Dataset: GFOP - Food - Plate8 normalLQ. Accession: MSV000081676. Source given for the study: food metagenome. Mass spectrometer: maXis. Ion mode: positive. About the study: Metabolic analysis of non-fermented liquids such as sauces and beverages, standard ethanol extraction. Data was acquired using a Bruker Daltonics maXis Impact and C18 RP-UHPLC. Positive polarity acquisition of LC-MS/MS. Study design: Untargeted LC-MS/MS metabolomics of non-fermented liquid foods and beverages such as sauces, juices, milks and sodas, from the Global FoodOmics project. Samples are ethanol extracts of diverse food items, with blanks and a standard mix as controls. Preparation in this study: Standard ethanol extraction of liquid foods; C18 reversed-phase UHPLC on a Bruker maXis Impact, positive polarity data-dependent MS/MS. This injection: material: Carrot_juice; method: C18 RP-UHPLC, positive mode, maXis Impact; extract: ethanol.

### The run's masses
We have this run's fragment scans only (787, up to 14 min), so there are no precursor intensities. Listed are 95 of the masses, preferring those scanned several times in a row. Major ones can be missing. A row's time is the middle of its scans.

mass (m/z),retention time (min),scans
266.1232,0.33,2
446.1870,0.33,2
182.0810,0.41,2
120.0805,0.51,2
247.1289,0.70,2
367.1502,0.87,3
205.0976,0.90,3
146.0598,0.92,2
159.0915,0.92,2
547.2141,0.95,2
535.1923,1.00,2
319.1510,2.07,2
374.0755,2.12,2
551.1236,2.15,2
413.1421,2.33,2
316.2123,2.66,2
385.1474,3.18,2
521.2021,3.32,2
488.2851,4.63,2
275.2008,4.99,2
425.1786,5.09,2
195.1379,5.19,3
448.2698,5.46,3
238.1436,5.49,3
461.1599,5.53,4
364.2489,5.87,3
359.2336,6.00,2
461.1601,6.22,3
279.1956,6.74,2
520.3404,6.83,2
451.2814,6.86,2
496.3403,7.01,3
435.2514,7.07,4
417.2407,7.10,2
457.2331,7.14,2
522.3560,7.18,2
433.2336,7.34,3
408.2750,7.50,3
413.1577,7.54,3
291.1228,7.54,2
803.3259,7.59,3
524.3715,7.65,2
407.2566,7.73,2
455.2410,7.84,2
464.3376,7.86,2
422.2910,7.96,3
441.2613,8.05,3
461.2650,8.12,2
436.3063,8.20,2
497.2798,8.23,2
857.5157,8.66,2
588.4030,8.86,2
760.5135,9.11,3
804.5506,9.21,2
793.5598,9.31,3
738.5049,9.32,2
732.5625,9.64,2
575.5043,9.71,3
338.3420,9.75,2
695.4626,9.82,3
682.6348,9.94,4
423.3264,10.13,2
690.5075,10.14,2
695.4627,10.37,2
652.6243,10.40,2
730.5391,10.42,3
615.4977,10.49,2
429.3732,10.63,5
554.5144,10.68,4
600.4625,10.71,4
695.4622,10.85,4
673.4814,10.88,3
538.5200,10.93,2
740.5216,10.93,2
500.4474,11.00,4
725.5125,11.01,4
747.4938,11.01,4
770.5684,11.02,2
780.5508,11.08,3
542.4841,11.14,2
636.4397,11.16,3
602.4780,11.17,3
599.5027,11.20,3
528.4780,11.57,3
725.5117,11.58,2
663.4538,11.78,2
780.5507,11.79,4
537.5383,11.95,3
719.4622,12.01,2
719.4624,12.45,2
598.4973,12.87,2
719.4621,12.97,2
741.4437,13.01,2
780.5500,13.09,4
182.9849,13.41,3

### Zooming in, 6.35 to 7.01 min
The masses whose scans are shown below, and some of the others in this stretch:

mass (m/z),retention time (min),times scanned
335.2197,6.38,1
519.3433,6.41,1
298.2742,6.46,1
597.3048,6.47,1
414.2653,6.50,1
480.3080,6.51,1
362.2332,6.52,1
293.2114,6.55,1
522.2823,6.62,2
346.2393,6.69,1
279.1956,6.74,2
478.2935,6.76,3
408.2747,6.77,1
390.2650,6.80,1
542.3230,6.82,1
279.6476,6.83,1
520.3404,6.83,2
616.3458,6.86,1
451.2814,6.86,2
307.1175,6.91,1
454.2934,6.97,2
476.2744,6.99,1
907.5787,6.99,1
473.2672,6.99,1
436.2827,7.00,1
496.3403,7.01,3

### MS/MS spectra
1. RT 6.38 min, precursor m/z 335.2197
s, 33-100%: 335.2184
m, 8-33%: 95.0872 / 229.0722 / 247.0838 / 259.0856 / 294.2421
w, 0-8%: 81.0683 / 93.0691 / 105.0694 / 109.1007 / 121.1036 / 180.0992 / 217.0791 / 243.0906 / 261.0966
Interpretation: Fragments with one fitting formula: 109.1007 C8H13+, 105.0694 C8H9+, 93.0691 C7H9+. Formula: undetermined. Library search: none.

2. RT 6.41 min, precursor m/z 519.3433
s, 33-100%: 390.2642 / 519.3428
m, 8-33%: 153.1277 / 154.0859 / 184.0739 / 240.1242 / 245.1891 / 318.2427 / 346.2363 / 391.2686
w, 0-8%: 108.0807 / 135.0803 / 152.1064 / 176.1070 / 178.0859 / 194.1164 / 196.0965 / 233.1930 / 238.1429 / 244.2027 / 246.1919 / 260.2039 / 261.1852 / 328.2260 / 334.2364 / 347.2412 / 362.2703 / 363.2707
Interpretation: Fragments with one fitting formula: 153.1277 C10H17O+, 108.0807 C7H10N+. Formula: undetermined. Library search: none.

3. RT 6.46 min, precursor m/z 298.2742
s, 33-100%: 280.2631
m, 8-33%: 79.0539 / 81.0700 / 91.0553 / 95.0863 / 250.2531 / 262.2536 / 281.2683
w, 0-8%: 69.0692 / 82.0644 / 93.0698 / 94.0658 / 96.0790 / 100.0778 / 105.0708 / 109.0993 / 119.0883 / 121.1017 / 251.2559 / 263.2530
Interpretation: A weak lead: SPB 18:2;O2, C18H35NO2, [M+H]+.
Assigned peaks: m/z 69.0692 C5H9+; m/z 79.0539 C6H7+; m/z 81.0700 C6H9+; m/z 82.0644 C5H8N+; m/z 93.0698 C7H9+; m/z 94.0658 C6H8N+; m/z 95.0863 C7H11+; m/z 121.1017 C9H13+; m/z 250.2531 C17H32N+; m/z 262.2536 C18H32N+; m/z 280.2631 C18H34NO+

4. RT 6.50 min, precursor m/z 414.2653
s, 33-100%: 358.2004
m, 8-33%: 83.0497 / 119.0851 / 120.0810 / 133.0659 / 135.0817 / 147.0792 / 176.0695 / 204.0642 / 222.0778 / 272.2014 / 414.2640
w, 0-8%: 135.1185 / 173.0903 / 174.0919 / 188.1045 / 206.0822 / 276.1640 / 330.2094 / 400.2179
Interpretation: Fragments with one fitting formula: 120.0810 C8H10N+, 119.0851 C9H11+, 83.0497 C5H7O+. Formula: undetermined. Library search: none.

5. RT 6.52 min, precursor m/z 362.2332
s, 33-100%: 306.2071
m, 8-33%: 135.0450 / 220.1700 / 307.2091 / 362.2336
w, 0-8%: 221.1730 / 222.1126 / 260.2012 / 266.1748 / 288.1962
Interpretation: Best ion formula, uncertain: C21H32NO4+.
Assigned peaks: m/z 220.1700 C14H22NO+; m/z 222.1126 C12H16NO3+; m/z 260.2012 C17H26NO+; m/z 266.1748 C15H24NO3+; m/z 288.1962 C18H26NO2+; m/z 306.2071 C18H28NO3+; m/z 362.2336 precursor
Candidates for C21H31NO4 [M+H]+, with the chance of each: Furethidine, CCOC(=O)C1(c2ccccc2)CCN(CCOCC2CCCO2)CC1 (25%); none of these (75%)

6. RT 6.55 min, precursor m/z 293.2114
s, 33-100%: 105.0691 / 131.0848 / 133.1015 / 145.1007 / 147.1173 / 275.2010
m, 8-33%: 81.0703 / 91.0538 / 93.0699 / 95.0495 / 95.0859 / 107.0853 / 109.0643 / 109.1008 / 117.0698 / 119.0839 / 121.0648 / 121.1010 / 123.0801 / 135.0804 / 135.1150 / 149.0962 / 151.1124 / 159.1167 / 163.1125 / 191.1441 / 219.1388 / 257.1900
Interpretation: C18H29O3+; most likely C18H28O3 as [M+H]+. No structure assigned.
Assigned peaks: m/z 81.0703 C6H9+; m/z 91.0538 C7H7+; m/z 93.0699 C7H9+; m/z 95.0495 C6H7O+; m/z 95.0859 C7H11+; m/z 105.0691 C8H9+; m/z 107.0853 C8H11+; m/z 109.0643 C7H9O+; m/z 109.1008 C8H13+; m/z 117.0698 C9H9+; m/z 121.0648 C8H9O+; m/z 121.1010 C9H13+; m/z 123.0801 C8H11O+; m/z 131.0848 C10H11+; m/z 133.1015 C10H13+; m/z 135.0804 C9H11O+; m/z 145.1007 C11H13+; m/z 147.1173 C11H15+; m/z 149.0962 C10H13O+; m/z 151.1124 C10H15O+; m/z 159.1167 C12H15+; m/z 163.1125 C11H15O+; m/z 219.1388 C14H19O2+; m/z 257.1900 C18H25O+; m/z 275.2010 C18H27O2+
Candidates for C18H28O3 [M+H]+, with the chance of each: 10-OPDA, CCC=CCC1C=CC(=O)C1CCCCCCCC(=O)O (11%); 8-[3-oxo-2-[(E)-pent-2-enyl]cyclopenten-1-yl]octanoic acid, CCC=CCC1=C(CCCCCCCC(=O)O)CCC1=O (11%); none of these (78%)

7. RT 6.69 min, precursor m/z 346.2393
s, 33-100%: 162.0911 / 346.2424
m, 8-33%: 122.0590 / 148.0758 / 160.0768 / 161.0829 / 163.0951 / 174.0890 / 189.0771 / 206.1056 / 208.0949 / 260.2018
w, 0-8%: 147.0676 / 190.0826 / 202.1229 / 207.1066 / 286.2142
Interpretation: Tentative formulas, best first: C21H32NO3+ 0.38. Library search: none.

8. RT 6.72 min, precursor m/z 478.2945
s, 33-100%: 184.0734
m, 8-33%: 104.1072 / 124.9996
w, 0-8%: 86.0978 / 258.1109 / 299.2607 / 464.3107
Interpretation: Lipid: LPC 15:2 (C23H44NO7P, [M+H]+). The chain is known only by its carbons and double bonds.
Assigned peaks: m/z 104.1072 C5H14NO+; m/z 124.9996 C2H6O4P+; m/z 184.0734 C5H15NO4P+; m/z 258.1109 C8H21NO6P+

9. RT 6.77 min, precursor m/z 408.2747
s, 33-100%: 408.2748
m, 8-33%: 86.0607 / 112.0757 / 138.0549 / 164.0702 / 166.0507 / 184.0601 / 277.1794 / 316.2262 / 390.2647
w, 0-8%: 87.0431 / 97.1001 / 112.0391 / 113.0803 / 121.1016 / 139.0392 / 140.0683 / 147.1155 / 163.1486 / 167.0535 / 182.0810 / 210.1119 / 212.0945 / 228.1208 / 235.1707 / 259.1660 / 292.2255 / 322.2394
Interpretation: Composition C23H38NO5+; not identified further.
Assigned peaks: m/z 86.0607 C4H8NO+; m/z 87.0431 C4H7O2+; m/z 97.1001 C7H13+; m/z 112.0391 C5H6NO2+; m/z 112.0757 C6H10NO+; m/z 121.1016 C9H13+; m/z 138.0549 C7H8NO2+; m/z 139.0392 C7H7O3+; m/z 163.1486 C12H19+; m/z 164.0702 C9H10NO2+; m/z 182.0810 C9H12NO3+; m/z 184.0601 C8H10NO4+; m/z 210.1119 C11H16NO3+; m/z 277.1794 C17H25O3+; m/z 292.2255 C18H30NO2+; m/z 316.2262 C20H30NO2+; m/z 390.2647 C23H36NO4+; m/z 408.2748 precursor

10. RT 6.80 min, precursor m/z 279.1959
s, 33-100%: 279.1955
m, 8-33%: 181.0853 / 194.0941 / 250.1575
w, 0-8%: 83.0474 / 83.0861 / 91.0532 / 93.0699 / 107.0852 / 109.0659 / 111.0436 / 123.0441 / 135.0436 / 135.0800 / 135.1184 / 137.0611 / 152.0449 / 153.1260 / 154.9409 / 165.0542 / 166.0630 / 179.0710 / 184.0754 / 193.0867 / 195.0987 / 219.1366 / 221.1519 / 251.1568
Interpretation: Best ion formula, uncertain: C17H27O3+.
Assigned peaks: m/z 83.0861 C6H11+; m/z 91.0532 C7H7+; m/z 93.0699 C7H9+; m/z 107.0852 C8H11+; m/z 111.0436 C6H7O2+; m/z 123.0441 C7H7O2+; m/z 135.0436 C8H7O2+; m/z 135.0800 C9H11O+; m/z 165.0542 C9H9O3+; m/z 166.0630 C9H10O3+•; m/z 179.0710 C10H11O3+; m/z 181.0853 C10H13O3+; m/z 193.0867 C11H13O3+; m/z 194.0941 C11H14O3+•; m/z 279.1955 precursor

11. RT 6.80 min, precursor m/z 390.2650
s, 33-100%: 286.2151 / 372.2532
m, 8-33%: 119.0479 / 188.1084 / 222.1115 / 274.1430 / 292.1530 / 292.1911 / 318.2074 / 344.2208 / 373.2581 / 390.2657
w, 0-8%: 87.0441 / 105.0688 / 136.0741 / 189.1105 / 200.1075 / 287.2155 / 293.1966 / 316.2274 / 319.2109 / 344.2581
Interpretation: Composition C23H36NO4+; not identified further.
Assigned peaks: m/z 87.0441 C4H7O2+; m/z 105.0688 C8H9+; m/z 200.1075 C13H14NO+; m/z 222.1115 C12H16NO3+; m/z 274.1430 C16H20NO3+; m/z 286.2151 C19H28NO+; m/z 292.1530 C16H22NO4+; m/z 292.1911 C17H26NO3+; m/z 316.2274 C20H30NO2+; m/z 318.2074 C19H28NO3+; m/z 344.2208 C21H30NO3+; m/z 344.2581 C22H34NO2+; m/z 372.2532 C23H34NO3+; m/z 390.2657 precursor

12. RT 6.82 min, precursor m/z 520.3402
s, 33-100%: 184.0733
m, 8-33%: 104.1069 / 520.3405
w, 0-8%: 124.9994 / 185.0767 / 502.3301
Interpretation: [M+H]+ of LPC 18:2, C26H50NO7P (rule-based lipid annotation).
Assigned peaks: m/z 104.1069 C5H14NO+; m/z 124.9994 C2H6O4P+; m/z 184.0733 C5H15NO4P+; m/z 502.3301 C26H49NO6P+; m/z 520.3405 precursor

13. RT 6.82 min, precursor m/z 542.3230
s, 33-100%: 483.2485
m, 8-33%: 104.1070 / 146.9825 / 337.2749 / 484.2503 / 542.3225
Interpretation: Appears at about the same time as scan 12, and the two masses fit one molecule, C26H50NO7P, as [M+H]+ there and [M+Na]+ here. That would make the ion C26H50NNaO7P+.
Assigned peaks: m/z 104.1070 C5H14NO+; m/z 146.9825 C2H5NaO4P+; m/z 337.2749 C21H37O3+; m/z 483.2485 C23H41NaO7P+

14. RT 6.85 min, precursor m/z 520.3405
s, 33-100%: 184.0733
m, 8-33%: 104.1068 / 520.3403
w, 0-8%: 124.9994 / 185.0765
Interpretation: Level 3: LPC 18:2 | C26H50NO7P | [M+H]+.
Assigned peaks: m/z 104.1068 C5H14NO+; m/z 124.9994 C2H6O4P+; m/z 184.0733 C5H15NO4P+; m/z 520.3403 precursor

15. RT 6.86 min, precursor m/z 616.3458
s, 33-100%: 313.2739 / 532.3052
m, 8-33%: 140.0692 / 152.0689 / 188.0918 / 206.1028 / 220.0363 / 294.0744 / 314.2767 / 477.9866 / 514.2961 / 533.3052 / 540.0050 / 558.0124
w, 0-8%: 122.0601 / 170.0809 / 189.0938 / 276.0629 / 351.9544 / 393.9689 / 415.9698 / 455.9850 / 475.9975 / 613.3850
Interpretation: C27H55NO12P+; most likely C27H54NO12P as [M+H]+. No structure assigned. Class: Glycerophospholipids.
Assigned peaks: m/z 122.0601 C7H8NO+; m/z 170.0809 C8H12NO3+; m/z 188.0918 C8H14NO4+; m/z 206.1028 C8H16NO5+; m/z 220.0363 C7H11NO5P+; m/z 276.0629 C10H15NO6P+; m/z 313.2739 C19H37O3+; m/z 532.3052 C26H47NO8P+
Candidates for C27H54NO12P [M+H]+, with the chance of each: CCCCCCCCCCCCCCCC(=O)OCC(O)COP(=O)(O)OCCNCC1(O)OCC(O)C(O)C1O (41%); CCCCCCCCCCCCCCCC(=O)OC(CO)COP(=O)(O)OCCNCC1(O)OCC(O)C(O)C1O (13%); none of these (46%)

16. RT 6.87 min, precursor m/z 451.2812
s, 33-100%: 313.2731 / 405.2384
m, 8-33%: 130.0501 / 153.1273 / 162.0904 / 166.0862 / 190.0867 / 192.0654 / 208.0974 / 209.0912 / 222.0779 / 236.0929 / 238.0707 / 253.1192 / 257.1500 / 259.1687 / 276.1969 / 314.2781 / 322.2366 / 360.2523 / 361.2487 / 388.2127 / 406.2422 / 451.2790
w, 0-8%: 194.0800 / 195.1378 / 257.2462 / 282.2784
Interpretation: Mass differences fit C2H6O to 405.2384. Fragments with one fitting formula: 153.1273 C10H17O+, 130.0501 C5H8NO3+. Formula: undetermined. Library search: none.

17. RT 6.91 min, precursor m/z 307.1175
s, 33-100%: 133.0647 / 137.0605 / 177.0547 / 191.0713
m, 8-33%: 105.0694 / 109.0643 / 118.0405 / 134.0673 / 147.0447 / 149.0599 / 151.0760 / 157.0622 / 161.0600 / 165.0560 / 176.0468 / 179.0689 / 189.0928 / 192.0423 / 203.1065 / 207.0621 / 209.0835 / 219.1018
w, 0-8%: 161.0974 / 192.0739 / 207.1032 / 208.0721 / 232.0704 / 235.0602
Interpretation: Composition C16H19O6+; not identified further.
Assigned peaks: m/z 105.0694 C8H9+; m/z 109.0643 C7H9O+; m/z 118.0405 C8H6O+•; m/z 133.0647 C9H9O+; m/z 137.0605 C8H9O2+; m/z 147.0447 C9H7O2+; m/z 149.0599 C9H9O2+; m/z 151.0760 C9H11O2+; m/z 161.0600 C10H9O2+; m/z 176.0468 C10H8O3+•; m/z 177.0547 C10H9O3+; m/z 192.0423 C10H8O4+•; m/z 203.1065 C13H15O2+; m/z 219.1018 C13H15O3+; m/z 235.0602 C12H11O5+

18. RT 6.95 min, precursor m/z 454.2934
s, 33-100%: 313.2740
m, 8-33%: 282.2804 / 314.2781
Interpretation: Lipid: LPE 16:0 (C21H44NO7P, [M+H]+). Branching and the place of the chain on the backbone are not determined.
Assigned peaks: m/z 313.2740 C19H37O3+

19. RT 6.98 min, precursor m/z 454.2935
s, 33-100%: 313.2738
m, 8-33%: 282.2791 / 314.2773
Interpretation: Fragments are those of a lysophosphatidylethanolamine. Mass fits LPE 16:0, C21H44NO7P, as [M+H]+. Branching and the place of the chain on the backbone are not determined.
Assigned peaks: m/z 282.2791 C18H36NO+; m/z 313.2738 C19H37O3+

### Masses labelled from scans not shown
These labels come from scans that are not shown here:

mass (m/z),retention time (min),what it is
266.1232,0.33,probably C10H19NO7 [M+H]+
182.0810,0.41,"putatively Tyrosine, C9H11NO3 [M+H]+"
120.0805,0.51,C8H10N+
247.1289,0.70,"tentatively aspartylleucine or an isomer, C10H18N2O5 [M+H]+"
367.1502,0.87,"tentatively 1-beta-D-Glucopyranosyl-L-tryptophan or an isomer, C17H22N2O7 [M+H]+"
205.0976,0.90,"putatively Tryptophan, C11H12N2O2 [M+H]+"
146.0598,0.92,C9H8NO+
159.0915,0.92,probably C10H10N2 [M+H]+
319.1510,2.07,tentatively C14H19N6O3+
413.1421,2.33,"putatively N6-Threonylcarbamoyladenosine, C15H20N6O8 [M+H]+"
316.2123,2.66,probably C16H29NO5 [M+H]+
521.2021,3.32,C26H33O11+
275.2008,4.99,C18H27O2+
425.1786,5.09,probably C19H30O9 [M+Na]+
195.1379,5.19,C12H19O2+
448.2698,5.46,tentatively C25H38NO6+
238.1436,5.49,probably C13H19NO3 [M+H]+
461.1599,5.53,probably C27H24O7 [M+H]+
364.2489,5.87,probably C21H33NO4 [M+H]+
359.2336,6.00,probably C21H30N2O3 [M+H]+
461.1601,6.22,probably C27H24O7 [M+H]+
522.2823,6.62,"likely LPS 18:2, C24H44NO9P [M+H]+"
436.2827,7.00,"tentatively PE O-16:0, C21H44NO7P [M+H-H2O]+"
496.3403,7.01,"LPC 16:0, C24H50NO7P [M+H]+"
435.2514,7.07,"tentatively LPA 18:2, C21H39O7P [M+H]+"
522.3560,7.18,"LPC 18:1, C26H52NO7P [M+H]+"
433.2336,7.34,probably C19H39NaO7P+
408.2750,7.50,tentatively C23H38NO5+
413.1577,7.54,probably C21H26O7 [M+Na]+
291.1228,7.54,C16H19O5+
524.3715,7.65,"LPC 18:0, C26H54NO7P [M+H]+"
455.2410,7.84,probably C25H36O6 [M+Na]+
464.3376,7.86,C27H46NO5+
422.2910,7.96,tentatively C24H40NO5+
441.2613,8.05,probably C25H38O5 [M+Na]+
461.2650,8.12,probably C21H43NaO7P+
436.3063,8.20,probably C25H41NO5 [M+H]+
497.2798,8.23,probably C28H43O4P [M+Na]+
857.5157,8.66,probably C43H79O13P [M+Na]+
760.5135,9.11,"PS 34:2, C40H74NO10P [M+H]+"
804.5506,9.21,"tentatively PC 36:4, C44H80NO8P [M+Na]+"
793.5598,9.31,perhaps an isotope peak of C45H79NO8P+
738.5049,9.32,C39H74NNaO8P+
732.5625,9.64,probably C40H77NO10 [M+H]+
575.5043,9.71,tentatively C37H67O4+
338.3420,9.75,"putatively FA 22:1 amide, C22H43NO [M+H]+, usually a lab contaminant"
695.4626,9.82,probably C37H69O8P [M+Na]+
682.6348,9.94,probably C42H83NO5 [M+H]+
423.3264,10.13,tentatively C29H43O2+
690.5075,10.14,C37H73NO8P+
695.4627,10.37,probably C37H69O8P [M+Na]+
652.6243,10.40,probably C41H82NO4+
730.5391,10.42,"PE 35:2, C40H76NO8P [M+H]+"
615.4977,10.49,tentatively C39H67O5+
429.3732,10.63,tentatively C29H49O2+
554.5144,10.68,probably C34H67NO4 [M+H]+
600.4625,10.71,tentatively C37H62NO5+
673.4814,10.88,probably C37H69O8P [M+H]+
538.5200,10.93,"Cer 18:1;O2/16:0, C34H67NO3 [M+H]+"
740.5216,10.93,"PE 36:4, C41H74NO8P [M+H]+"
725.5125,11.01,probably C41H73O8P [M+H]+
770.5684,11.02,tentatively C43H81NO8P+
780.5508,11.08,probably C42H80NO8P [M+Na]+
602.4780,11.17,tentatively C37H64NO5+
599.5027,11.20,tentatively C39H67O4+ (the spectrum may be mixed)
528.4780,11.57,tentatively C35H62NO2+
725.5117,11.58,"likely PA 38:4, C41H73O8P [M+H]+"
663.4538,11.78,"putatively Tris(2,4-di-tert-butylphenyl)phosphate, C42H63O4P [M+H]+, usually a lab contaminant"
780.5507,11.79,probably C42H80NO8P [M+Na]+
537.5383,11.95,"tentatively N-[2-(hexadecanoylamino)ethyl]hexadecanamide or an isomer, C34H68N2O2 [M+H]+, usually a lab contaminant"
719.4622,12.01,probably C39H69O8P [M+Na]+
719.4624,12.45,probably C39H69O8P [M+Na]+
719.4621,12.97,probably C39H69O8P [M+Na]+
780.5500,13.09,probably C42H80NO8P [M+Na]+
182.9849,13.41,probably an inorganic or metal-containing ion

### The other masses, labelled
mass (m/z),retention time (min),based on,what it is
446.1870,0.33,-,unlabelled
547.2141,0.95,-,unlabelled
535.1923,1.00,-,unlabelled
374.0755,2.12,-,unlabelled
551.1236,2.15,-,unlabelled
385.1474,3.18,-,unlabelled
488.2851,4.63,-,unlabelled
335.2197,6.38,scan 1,unlabelled
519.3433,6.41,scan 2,unlabelled
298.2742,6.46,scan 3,"tentatively SPB 18:2;O2, C18H35NO2 [M+H]+"
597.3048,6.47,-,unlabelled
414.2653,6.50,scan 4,unlabelled
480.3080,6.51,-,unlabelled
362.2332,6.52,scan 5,tentatively C21H32NO4+
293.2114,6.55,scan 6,probably C18H28O3 [M+H]+
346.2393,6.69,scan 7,unlabelled
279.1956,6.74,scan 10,tentatively C17H27O3+
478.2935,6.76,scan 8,"LPC 15:2, C23H44NO7P [M+H]+"
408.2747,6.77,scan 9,C23H38NO5+
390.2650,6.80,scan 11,C23H36NO4+
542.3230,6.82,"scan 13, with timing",probably [M+Na]+ of the molecule that gives 520.3404 (LPC 18:2)
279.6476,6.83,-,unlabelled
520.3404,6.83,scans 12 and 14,"LPC 18:2, C26H50NO7P [M+H]+"
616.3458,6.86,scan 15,probably C27H54NO12P [M+H]+
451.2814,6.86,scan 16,unlabelled
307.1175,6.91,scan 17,C16H19O6+
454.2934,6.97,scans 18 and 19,"LPE 16:0, C21H44NO7P [M+H]+"
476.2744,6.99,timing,probably [M+Na]+ of the molecule that gives 454.2934 (LPE 16:0)
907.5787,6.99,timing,probably [2M+H]+ of the molecule that gives 454.2934 (LPE 16:0)
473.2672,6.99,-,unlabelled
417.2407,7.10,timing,probably [M+H-H2O]+ of the molecule that gives 435.2514 (tentatively LPA 18:2)
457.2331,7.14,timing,probably [M+Na]+ of the molecule that gives 435.2514 (tentatively LPA 18:2)
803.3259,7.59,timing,probably [2M+Na]+ of the molecule that gives 413.1577 (C21H26O7)
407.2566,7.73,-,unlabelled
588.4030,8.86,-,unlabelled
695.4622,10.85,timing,probably [M+Na]+ of the molecule that gives 673.4814 (C37H69O8P)
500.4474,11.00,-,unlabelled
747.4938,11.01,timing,probably [M+Na]+ of the molecule that gives 725.5125 (C41H73O8P)
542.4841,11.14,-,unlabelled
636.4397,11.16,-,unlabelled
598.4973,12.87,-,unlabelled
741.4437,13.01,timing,probably [M+2Na-H]+ of the molecule that gives 719.4621 (C39H69O8P)

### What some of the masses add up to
- At 6.83 min, 2 masses probably come from one molecule, LPC 18:2 (C26H50NO7P): 520.3404 [M+H]+ and 542.3230 [M+Na]+.
- At 6.97 min, 3 masses probably come from one molecule, LPE 16:0 (C21H44NO7P): 454.2934 [M+H]+, 476.2744 [M+Na]+ and 907.5787 [2M+H]+.
- At 7.07 min, 3 masses probably come from one molecule, tentatively LPA 18:2 (C21H39O7P): 435.2514 [M+H]+, 457.2331 [M+Na]+ and 417.2407 [M+H-H2O]+.
- At 7.54 min, 2 masses probably come from one molecule, C21H26O7: 413.1577 [M+Na]+ and 803.3259 [2M+Na]+.
- At 10.88 min, 2 masses probably come from one molecule, C37H69O8P: 673.4814 [M+H]+ and 695.4622 [M+Na]+.
- At 11.01 min, 2 masses probably come from one molecule, C41H73O8P: 725.5125 [M+H]+ and 747.4938 [M+Na]+.
- At 12.97 min, 2 masses probably come from one molecule, C39H69O8P: 719.4621 [M+Na]+ and 741.4437 [M+2Na-H]+.